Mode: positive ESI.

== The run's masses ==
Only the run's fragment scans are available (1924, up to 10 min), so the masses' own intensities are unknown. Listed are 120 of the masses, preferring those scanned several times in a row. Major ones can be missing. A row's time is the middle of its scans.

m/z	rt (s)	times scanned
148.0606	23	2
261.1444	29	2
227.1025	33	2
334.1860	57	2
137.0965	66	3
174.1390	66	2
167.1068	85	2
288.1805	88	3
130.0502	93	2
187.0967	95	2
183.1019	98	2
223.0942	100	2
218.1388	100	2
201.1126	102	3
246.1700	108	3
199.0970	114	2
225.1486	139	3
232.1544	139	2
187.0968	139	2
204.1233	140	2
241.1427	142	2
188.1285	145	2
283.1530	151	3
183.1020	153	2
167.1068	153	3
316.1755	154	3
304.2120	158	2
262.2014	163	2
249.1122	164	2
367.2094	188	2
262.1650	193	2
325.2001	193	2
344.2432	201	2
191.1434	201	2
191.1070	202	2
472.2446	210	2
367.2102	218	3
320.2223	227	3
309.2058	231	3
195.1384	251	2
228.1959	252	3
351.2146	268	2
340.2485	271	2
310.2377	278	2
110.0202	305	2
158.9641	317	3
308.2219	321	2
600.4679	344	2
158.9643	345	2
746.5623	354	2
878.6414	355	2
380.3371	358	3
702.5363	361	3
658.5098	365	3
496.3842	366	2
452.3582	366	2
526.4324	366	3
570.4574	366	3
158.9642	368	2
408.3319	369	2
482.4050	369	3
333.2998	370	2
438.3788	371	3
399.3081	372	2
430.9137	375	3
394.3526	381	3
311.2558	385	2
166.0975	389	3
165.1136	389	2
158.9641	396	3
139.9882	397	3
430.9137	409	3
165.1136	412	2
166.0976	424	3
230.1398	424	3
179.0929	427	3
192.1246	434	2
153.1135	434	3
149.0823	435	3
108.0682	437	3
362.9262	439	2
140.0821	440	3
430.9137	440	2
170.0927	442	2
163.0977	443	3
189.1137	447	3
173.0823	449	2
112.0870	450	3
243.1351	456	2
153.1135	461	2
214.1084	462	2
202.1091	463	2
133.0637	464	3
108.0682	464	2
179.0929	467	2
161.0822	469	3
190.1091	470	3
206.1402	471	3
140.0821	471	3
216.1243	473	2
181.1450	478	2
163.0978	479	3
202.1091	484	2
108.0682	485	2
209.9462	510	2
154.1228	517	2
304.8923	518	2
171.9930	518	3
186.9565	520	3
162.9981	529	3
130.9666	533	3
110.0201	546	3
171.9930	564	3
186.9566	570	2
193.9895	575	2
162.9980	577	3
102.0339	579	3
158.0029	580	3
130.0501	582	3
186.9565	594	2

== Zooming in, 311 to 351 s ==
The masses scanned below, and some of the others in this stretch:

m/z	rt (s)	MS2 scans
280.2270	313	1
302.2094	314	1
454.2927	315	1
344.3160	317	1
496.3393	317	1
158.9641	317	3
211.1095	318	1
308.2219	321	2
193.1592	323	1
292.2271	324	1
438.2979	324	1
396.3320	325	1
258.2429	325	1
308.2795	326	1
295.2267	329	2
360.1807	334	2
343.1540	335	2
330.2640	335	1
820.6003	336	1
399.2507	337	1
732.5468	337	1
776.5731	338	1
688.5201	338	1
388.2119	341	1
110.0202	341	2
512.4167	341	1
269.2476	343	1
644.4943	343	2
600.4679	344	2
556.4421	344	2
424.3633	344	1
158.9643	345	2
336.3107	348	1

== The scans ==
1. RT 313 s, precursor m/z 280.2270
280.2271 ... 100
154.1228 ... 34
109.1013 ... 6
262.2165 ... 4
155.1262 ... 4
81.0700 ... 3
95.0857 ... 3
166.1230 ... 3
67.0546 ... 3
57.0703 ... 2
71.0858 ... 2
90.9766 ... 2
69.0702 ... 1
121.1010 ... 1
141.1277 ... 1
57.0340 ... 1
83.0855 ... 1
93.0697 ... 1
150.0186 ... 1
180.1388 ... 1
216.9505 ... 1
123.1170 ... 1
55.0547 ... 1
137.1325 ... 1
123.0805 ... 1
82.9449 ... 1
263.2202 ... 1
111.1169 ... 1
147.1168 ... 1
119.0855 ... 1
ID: Composition C17H30NO2+; not identified further. (p = 1.00).
Annotated peaks:
57.0703 C4H9+
67.0546 C5H7+
69.0702 C5H9+
71.0858 C5H11+
81.0700 C6H9+
95.0857 C7H11+
109.1013 C8H13+
121.1010 C9H13+
141.1277 C9H17O+
154.1228 C9H16NO+
166.1230 C10H16NO+
262.2165 C17H28NO+ loss of H2O
280.2271 C17H30NO2+ (precursor)

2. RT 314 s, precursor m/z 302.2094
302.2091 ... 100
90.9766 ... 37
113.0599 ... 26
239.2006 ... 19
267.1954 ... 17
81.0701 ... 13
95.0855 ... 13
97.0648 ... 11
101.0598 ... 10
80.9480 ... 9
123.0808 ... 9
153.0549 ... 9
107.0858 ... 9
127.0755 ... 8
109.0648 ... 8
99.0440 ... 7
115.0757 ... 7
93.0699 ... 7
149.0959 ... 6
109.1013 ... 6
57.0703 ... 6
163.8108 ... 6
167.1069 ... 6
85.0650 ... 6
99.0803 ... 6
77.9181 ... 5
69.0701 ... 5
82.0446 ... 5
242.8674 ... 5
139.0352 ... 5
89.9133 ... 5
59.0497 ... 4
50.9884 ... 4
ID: Composition C17H29NNaO2+; not identified further. Another ion of the same compound would help confirm this. (p = 0.98).
Annotated peaks:
57.0703 C4H9+
59.0497 C3H7O+
69.0701 C5H9+
81.0701 C6H9+
85.0650 C5H9O+
93.0699 C7H9+
95.0855 C7H11+
97.0648 C6H9O+
99.0440 C5H7O2+
99.0803 C6H11O+
101.0598 C5H9O2+
107.0858 C8H11+
109.0648 C7H9O+
109.1013 C8H13+
113.0599 C6H9O2+
115.0757 C6H11O2+
123.0808 C8H11O+
127.0755 C7H11O2+
149.0959 C10H13O+
167.1069 C10H15O2+
239.2006 C15H27O2+ loss of C2H2NNa
302.2091 C17H29NNaO2+ (precursor)

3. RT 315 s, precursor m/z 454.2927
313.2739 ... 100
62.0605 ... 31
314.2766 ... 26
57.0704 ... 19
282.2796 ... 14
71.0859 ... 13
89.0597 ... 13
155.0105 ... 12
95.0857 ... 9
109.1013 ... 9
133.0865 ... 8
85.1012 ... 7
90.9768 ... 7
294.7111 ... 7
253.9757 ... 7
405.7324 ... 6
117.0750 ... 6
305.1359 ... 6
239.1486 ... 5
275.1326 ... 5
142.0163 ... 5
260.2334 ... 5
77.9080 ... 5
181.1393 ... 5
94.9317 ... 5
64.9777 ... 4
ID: Lipid: LPE 16:0 (C21H44NO7P, [M+H]+).
Annotated peaks:
57.0704 C4H9+
62.0605 C2H8NO+
71.0859 C5H11+
85.1012 C6H13+
89.0597 C4H9O2+
95.0857 C7H11+
109.1013 C8H13+
133.0865 C6H13O3+
155.0105 C3H8O5P+
282.2796 C18H36NO+
313.2739 C19H37O3+

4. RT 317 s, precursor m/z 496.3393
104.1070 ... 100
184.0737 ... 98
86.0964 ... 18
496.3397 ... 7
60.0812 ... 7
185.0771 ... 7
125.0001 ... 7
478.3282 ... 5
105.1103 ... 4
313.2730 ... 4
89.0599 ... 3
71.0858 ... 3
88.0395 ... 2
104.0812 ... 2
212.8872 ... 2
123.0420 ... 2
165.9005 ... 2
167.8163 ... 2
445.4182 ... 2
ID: Level 3: LPC 16:0 | C24H50NO7P | [M+H]+.
Annotated peaks:
60.0812 C3H10N+
86.0964 C5H12N+
104.1070 C5H14NO+
125.0001 C2H6O4P+
184.0737 C5H15NO4P+
478.3282 C24H49NO6P+ loss of H2O
496.3397 C24H51NO7P+ (precursor)

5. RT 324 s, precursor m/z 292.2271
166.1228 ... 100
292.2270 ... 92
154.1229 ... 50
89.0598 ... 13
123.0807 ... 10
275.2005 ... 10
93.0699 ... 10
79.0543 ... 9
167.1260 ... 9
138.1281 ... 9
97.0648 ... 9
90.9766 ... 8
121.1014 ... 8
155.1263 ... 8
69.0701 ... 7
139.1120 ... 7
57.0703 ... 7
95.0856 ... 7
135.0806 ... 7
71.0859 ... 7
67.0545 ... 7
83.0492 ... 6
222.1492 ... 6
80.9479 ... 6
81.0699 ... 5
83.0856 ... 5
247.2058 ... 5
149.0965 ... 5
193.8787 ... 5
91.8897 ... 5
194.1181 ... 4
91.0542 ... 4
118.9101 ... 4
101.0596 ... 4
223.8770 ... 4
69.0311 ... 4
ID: Composition C18H30NO2+; not identified further. (p = 0.98).
Annotated peaks:
57.0703 C4H9+
67.0545 C5H7+
69.0701 C5H9+
71.0859 C5H11+
79.0543 C6H7+
81.0699 C6H9+
83.0492 C5H7O+
83.0856 C6H11+
91.0542 C7H7+
93.0699 C7H9+
95.0856 C7H11+
97.0648 C6H9O+
121.1014 C9H13+
123.0807 C8H11O+
135.0806 C9H11O+
138.1281 C9H16N+
139.1120 C9H15O+
149.0965 C10H13O+
154.1229 C9H16NO+
166.1228 C10H16NO+
194.1181 C11H16NO2+ loss of C7H14
222.1492 C13H20NO2+ loss of C5H10
247.2058 C17H27O+ loss of CH3NO
275.2005 C18H27O2+ loss of NH3
292.2270 C18H30NO2+ (precursor)

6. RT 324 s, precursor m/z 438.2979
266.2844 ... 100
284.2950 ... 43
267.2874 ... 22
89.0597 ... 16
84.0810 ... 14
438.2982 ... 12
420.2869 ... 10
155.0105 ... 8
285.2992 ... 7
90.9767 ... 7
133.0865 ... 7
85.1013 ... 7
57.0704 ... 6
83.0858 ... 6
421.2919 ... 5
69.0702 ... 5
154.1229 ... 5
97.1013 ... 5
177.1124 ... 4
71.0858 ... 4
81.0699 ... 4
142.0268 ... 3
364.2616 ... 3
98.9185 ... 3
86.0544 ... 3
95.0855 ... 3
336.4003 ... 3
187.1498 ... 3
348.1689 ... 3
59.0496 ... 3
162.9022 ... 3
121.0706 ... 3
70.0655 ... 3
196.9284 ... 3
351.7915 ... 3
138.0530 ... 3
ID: Level 3: C21H44NO6P | [M+H]+ | LPE O-16:1 or isomer. The chain is known only by its carbons and double bonds.
Annotated peaks:
70.0655 C4H8N+
81.0699 C6H9+
83.0858 C6H11+
84.0810 C5H10N+
85.1013 C6H13+
95.0855 C7H11+
97.1013 C7H13+
142.0268 C2H9NO4P+
155.0105 C3H8O5P+
266.2844 C18H36N+
284.2950 C18H38NO+
364.2616 C18H39NO4P+ loss of C3H6O2
438.2982 C21H45NO6P+ (precursor)

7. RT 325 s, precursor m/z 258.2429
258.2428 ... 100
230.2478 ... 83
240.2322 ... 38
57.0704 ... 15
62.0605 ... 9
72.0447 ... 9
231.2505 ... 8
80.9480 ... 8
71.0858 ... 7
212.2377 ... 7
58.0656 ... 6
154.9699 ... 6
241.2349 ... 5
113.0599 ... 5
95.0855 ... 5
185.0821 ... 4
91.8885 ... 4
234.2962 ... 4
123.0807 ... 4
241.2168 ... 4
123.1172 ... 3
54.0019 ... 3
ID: Ion C15H32NO2+, likely [M+H]+ of C15H31NO2; structure open. (p = 0.91).
Annotated peaks:
57.0704 C4H9+
58.0656 C3H8N+
62.0605 C2H8NO+
71.0858 C5H11+
72.0447 C3H6NO+
95.0855 C7H11+
113.0599 C6H9O2+
123.0807 C8H11O+
123.1172 C9H15+
212.2377 C14H30N+ loss of CH2O2
230.2478 C14H32NO+ loss of CO
240.2322 C15H30NO+ loss of H2O
241.2168 C15H29O2+ loss of NH3
258.2428 C15H32NO2+ (precursor)
Candidates for C15H31NO2 [M+H]+, with the chance of each:
CCCCCCCCCCCCN(C=O)CCO (in silico) (0.20)
none of these (0.80)

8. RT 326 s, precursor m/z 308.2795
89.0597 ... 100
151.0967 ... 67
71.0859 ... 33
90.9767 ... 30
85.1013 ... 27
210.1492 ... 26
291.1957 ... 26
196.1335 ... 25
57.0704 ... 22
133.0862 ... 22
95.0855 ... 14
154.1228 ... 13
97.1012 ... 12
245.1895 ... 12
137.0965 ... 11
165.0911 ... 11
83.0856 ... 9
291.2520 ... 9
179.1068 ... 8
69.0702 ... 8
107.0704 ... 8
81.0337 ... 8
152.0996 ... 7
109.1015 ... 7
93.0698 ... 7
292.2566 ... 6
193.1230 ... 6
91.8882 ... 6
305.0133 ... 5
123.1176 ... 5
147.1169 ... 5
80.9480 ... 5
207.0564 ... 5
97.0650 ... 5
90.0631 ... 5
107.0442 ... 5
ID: Ion C16H38NO4+, likely [M+NH4]+ of C16H34O4; structure open. (p = 0.93).
Annotated peaks:
57.0704 C4H9+
69.0702 C5H9+
71.0859 C5H11+
81.0337 C5H5O+
83.0856 C6H11+
85.1013 C6H13+
93.0698 C7H9+
95.0855 C7H11+
97.0650 C6H9O+
97.1012 C7H13+
107.0704 C4H11O3+
109.1015 C8H13+
123.1176 C9H15+
137.0965 C9H13O+
147.1169 C11H15+
151.0967 C6H15O4+
154.1228 C9H16NO+
Candidates for C16H34O4 [M+NH4]+, with the chance of each:
2-[2-(2-decoxyethoxy)ethoxy]ethanol, CCCCCCCCCCOCCOCCOCCO (0.49)
2-[2-[2-(8-methylnonoxy)ethoxy]ethoxy]ethanol, CC(C)CCCCCCCOCCOCCOCCO (0.14)
2-[2-[2-(3-methylnonoxy)ethoxy]ethoxy]ethanol, CCCCCCC(C)CCOCCOCCOCCO (0.06)
2-[2-[2-(7-methylnonoxy)ethoxy]ethoxy]ethanol, CCC(C)CCCCCCOCCOCCOCCO (0.04)
none of these (0.27)

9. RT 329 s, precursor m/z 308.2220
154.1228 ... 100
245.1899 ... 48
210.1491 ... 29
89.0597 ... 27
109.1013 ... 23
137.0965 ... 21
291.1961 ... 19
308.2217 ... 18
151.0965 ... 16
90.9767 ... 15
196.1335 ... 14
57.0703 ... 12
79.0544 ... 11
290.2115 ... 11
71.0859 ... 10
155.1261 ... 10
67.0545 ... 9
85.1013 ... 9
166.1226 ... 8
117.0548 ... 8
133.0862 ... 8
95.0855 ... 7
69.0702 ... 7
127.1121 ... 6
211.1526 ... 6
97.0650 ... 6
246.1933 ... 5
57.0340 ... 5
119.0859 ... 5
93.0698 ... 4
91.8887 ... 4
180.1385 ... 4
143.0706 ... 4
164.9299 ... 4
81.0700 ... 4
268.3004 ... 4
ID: Composition C18H30NO3+; not identified further. (p = 0.99).
Annotated peaks:
57.0340 C3H5O+
57.0703 C4H9+
67.0545 C5H7+
69.0702 C5H9+
71.0859 C5H11+
79.0544 C6H7+
85.1013 C6H13+
93.0698 C7H9+
95.0855 C7H11+
97.0650 C6H9O+
109.1013 C8H13+
117.0548 C5H9O3+
119.0859 C9H11+
127.1121 C8H15O+
137.0965 C9H13O+
154.1228 C9H16NO+
166.1226 C10H16NO+
196.1335 C11H18NO2+
210.1491 C12H20NO2+ loss of C6H10O
245.1899 C17H25O+ loss of CH5NO2
290.2115 C18H28NO2+ loss of H2O
291.1961 C18H27O3+ loss of NH3
308.2217 C18H30NO3+ (precursor)

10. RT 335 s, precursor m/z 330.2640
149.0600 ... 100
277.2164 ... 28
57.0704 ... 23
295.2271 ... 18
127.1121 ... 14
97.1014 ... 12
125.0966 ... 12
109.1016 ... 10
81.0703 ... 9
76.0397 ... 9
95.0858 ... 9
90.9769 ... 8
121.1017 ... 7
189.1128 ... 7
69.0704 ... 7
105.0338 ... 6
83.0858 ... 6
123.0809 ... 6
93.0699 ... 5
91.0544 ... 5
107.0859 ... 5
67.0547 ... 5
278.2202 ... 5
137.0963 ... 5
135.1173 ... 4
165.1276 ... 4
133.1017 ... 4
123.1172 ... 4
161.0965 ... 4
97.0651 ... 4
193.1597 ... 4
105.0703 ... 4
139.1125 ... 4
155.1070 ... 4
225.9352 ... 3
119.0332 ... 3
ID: Composition C18H36NO4+; not identified further. (p = 0.99).
Annotated peaks:
57.0704 C4H9+
67.0547 C5H7+
69.0704 C5H9+
76.0397 C2H6NO2+
81.0703 C6H9+
83.0858 C6H11+
91.0544 C7H7+
93.0699 C7H9+
95.0858 C7H11+
97.1014 C7H13+
105.0338 C7H5O+
107.0859 C8H11+
109.1016 C8H13+
121.1017 C9H13+
123.0809 C8H11O+
125.0966 C8H13O+
127.1121 C8H15O+
133.1017 C10H13+
135.1173 C10H15+
137.0963 C9H13O+
149.0600 C9H9O2+
165.1276 C11H17O+
189.1128 C9H17O4+
277.2164 C18H29O2+ loss of 2 H2O + NH3
295.2271 C18H31O3+ loss of H2O + NH3

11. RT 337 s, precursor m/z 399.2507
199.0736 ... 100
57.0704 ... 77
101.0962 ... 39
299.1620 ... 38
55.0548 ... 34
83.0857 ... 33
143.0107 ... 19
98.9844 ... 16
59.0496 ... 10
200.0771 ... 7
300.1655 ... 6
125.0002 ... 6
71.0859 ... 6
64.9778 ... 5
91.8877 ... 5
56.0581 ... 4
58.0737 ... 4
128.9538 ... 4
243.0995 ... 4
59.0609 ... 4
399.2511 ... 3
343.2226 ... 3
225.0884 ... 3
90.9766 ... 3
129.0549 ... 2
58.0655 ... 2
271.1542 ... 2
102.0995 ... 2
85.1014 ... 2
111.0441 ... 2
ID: [M+H]+ of C18H39O7P: Tri(butoxyethyl)phosphate, CCCCOCCOP(=O)(OCCOCCCC)OCCOCCCC. (p = 0.96). Likely class: Organic phosphoric acids and derivatives.
Annotated peaks:
55.0548 C4H7+
57.0704 C4H9+
59.0496 C3H7O+
71.0859 C5H11+
83.0857 C6H11+
98.9844 H4O4P+
101.0962 C6H13O+
125.0002 C2H6O4P+
143.0107 C2H8O5P+
199.0736 C6H16O5P+
299.1620 C12H28O6P+
399.2511 C18H40O7P+ (precursor)
Candidates for C18H39O7P [M+H]+, with the chance of each:
Tri(butoxyethyl)phosphate, CCCCOCCOP(=O)(OCCOCCCC)OCCOCCCC (0.96)
none of these (0.04)

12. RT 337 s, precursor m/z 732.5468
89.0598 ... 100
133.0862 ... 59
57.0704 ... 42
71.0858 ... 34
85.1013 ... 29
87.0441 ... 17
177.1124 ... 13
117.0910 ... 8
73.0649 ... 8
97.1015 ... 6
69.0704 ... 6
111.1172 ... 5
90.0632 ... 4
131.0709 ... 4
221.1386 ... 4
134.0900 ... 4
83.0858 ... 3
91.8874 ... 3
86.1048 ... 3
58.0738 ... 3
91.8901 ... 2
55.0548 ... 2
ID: Ion C36H78NO13+, likely [M+NH4]+ of C36H74O13; structure open. (p = 0.91).
Annotated peaks:
57.0704 C4H9+
69.0704 C5H9+
71.0858 C5H11+
73.0649 C4H9O+
85.1013 C6H13+
87.0441 C4H7O2+
89.0598 C4H9O2+
97.1015 C7H13+
111.1172 C8H15+
117.0910 C6H13O2+
131.0709 C6H11O3+
133.0862 C6H13O3+
177.1124 C8H17O4+
Candidates for C36H74O13 [M+NH4]+, with the chance of each:
CCCCCCCCCCCCOCCOCCOCCOCCOCCOCCOCCOCCOCCOCCOCCOCCO (0.46)
none of these (0.54)

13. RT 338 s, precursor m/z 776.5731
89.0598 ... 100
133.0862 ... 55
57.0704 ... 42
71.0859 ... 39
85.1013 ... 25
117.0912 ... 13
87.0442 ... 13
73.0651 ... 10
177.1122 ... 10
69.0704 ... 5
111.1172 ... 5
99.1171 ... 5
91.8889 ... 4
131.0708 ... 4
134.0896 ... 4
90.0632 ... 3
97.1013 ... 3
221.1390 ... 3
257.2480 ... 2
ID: Ion C38H82NO14+, likely [M+NH4]+ of C38H78O14; structure open. (p = 0.93).
Annotated peaks:
57.0704 C4H9+
69.0704 C5H9+
71.0859 C5H11+
73.0651 C4H9O+
85.1013 C6H13+
87.0442 C4H7O2+
89.0598 C4H9O2+
99.1171 C7H15+
111.1172 C8H15+
117.0912 C6H13O2+
133.0862 C6H13O3+
177.1122 C8H17O4+
Candidates for C38H78O14 [M+NH4]+, with the chance of each:
CCCCCCCCCCCCOCCOCCOCCOCCOCCOCCOCCOCCOCCOCCOCCOCCOCCO (0.47)
none of these (0.53)

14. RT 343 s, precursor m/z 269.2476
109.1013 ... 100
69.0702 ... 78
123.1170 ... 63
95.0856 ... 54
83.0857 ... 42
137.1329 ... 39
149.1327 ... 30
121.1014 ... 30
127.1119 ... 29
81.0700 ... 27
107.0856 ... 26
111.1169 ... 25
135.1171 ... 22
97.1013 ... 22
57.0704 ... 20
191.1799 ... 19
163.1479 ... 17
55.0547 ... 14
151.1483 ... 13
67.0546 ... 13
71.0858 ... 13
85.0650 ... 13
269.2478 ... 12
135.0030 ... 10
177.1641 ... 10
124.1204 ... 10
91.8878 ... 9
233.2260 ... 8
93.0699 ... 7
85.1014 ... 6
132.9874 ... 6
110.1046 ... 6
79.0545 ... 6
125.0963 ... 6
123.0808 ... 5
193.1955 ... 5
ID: Ion C17H33O2+, likely [M+H]+ of C17H32O2; structure open. (p = 0.86).
Annotated peaks:
55.0547 C4H7+
57.0704 C4H9+
67.0546 C5H7+
69.0702 C5H9+
71.0858 C5H11+
79.0545 C6H7+
81.0700 C6H9+
83.0857 C6H11+
85.0650 C5H9O+
85.1014 C6H13+
93.0699 C7H9+
95.0856 C7H11+
97.1013 C7H13+
107.0856 C8H11+
109.1013 C8H13+
111.1169 C8H15+
121.1014 C9H13+
123.0808 C8H11O+
123.1170 C9H15+
125.0963 C8H13O+
127.1119 C8H15O+
135.1171 C10H15+
137.1329 C10H17+
151.1483 C11H19+
191.1799 C14H23+
193.1955 C14H25+ loss of C3H8O2
233.2260 C17H29+ loss of 2 H2O
269.2478 C17H33O2+ (precursor)
Candidates for C17H32O2 [M+H]+, with the chance of each:
CC(O)CC1C(C)(O)CCC2C(C)(C)CCCC21C (0.16)
none of these (0.84)

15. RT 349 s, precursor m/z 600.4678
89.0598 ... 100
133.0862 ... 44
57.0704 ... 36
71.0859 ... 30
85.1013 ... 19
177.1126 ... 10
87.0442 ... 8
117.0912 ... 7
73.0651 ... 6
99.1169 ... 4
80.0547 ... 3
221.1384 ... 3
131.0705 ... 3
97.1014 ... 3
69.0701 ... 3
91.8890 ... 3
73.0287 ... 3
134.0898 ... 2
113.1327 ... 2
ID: Polidocanol, C30H62O10, [M+NH4]+, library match (level 2). SMILES CCCCCCCCCCCCOCCOCCOCCOCCOCCOCCOCCOCCOCCO The spectrum does not place double bonds or branches.
Annotated peaks:
57.0704 C4H9+
69.0701 C5H9+
71.0859 C5H11+
73.0651 C4H9O+
85.1013 C6H13+
87.0442 C4H7O2+
89.0598 C4H9O2+
97.1014 C7H13+
99.1169 C7H15+
113.1327 C8H17+
117.0912 C6H13O2+
131.0705 C6H11O3+
133.0862 C6H13O3+
177.1126 C8H17O4+
221.1384 C10H21O5+

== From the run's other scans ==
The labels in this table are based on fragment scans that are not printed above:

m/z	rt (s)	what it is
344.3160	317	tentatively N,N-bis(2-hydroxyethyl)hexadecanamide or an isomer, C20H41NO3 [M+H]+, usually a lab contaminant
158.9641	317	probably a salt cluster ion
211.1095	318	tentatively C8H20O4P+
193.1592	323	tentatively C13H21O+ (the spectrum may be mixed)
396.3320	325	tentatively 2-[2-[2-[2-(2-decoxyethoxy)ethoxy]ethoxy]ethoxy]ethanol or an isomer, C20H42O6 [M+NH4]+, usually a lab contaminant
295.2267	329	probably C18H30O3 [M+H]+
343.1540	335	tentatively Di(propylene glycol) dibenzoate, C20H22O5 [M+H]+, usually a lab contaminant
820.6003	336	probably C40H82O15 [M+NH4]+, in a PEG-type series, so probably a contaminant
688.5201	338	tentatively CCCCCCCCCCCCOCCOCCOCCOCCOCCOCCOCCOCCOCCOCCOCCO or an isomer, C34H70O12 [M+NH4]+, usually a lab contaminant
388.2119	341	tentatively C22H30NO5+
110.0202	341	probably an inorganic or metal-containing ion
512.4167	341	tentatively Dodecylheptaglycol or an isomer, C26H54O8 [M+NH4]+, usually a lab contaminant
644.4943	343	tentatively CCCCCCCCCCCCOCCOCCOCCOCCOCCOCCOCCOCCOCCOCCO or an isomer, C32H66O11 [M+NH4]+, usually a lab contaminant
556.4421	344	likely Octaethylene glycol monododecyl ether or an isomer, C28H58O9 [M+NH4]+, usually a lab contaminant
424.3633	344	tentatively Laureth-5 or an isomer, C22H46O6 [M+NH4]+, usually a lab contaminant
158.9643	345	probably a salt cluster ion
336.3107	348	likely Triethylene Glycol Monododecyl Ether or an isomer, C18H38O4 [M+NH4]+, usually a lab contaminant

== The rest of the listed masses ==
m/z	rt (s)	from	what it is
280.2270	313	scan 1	C17H30NO2+
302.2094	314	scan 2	probably C17H29NNaO2+
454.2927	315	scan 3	LPE 16:0, C21H44NO7P [M+H]+
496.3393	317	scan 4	LPC 16:0, C24H50NO7P [M+H]+
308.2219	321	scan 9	C18H30NO3+
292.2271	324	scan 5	C18H30NO2+
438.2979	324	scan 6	tentatively LPE O-16:1 or an isomer, C21H44NO6P [M+H]+
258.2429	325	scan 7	probably C15H31NO2 [M+H]+
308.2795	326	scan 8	probably C16H34O4 [M+NH4]+
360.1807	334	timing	probably [M+NH4]+ of the molecule that gives 343.1540 (tentatively Di(propylene glycol) dibenzoate), usually a lab contaminant
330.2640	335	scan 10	C18H36NO4+
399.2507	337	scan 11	Tri(butoxyethyl)phosphate, C18H39O7P [M+H]+, usually a lab contaminant
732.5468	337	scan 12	probably C36H74O13 [M+NH4]+, in a PEG-type series, so probably a contaminant
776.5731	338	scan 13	probably C38H78O14 [M+NH4]+, in a PEG-type series, so probably a contaminant
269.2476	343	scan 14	probably C17H32O2 [M+H]+
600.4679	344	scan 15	putatively Polidocanol or an isomer, C30H62O10 [M+NH4]+, usually a lab contaminant

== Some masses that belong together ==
- At 335 s, 2 masses probably come from one molecule, tentatively Di(propylene glycol) dibenzoate (C20H22O5), usually a lab contaminant: 343.1540 [M+H]+ and 360.1807 [M+NH4]+.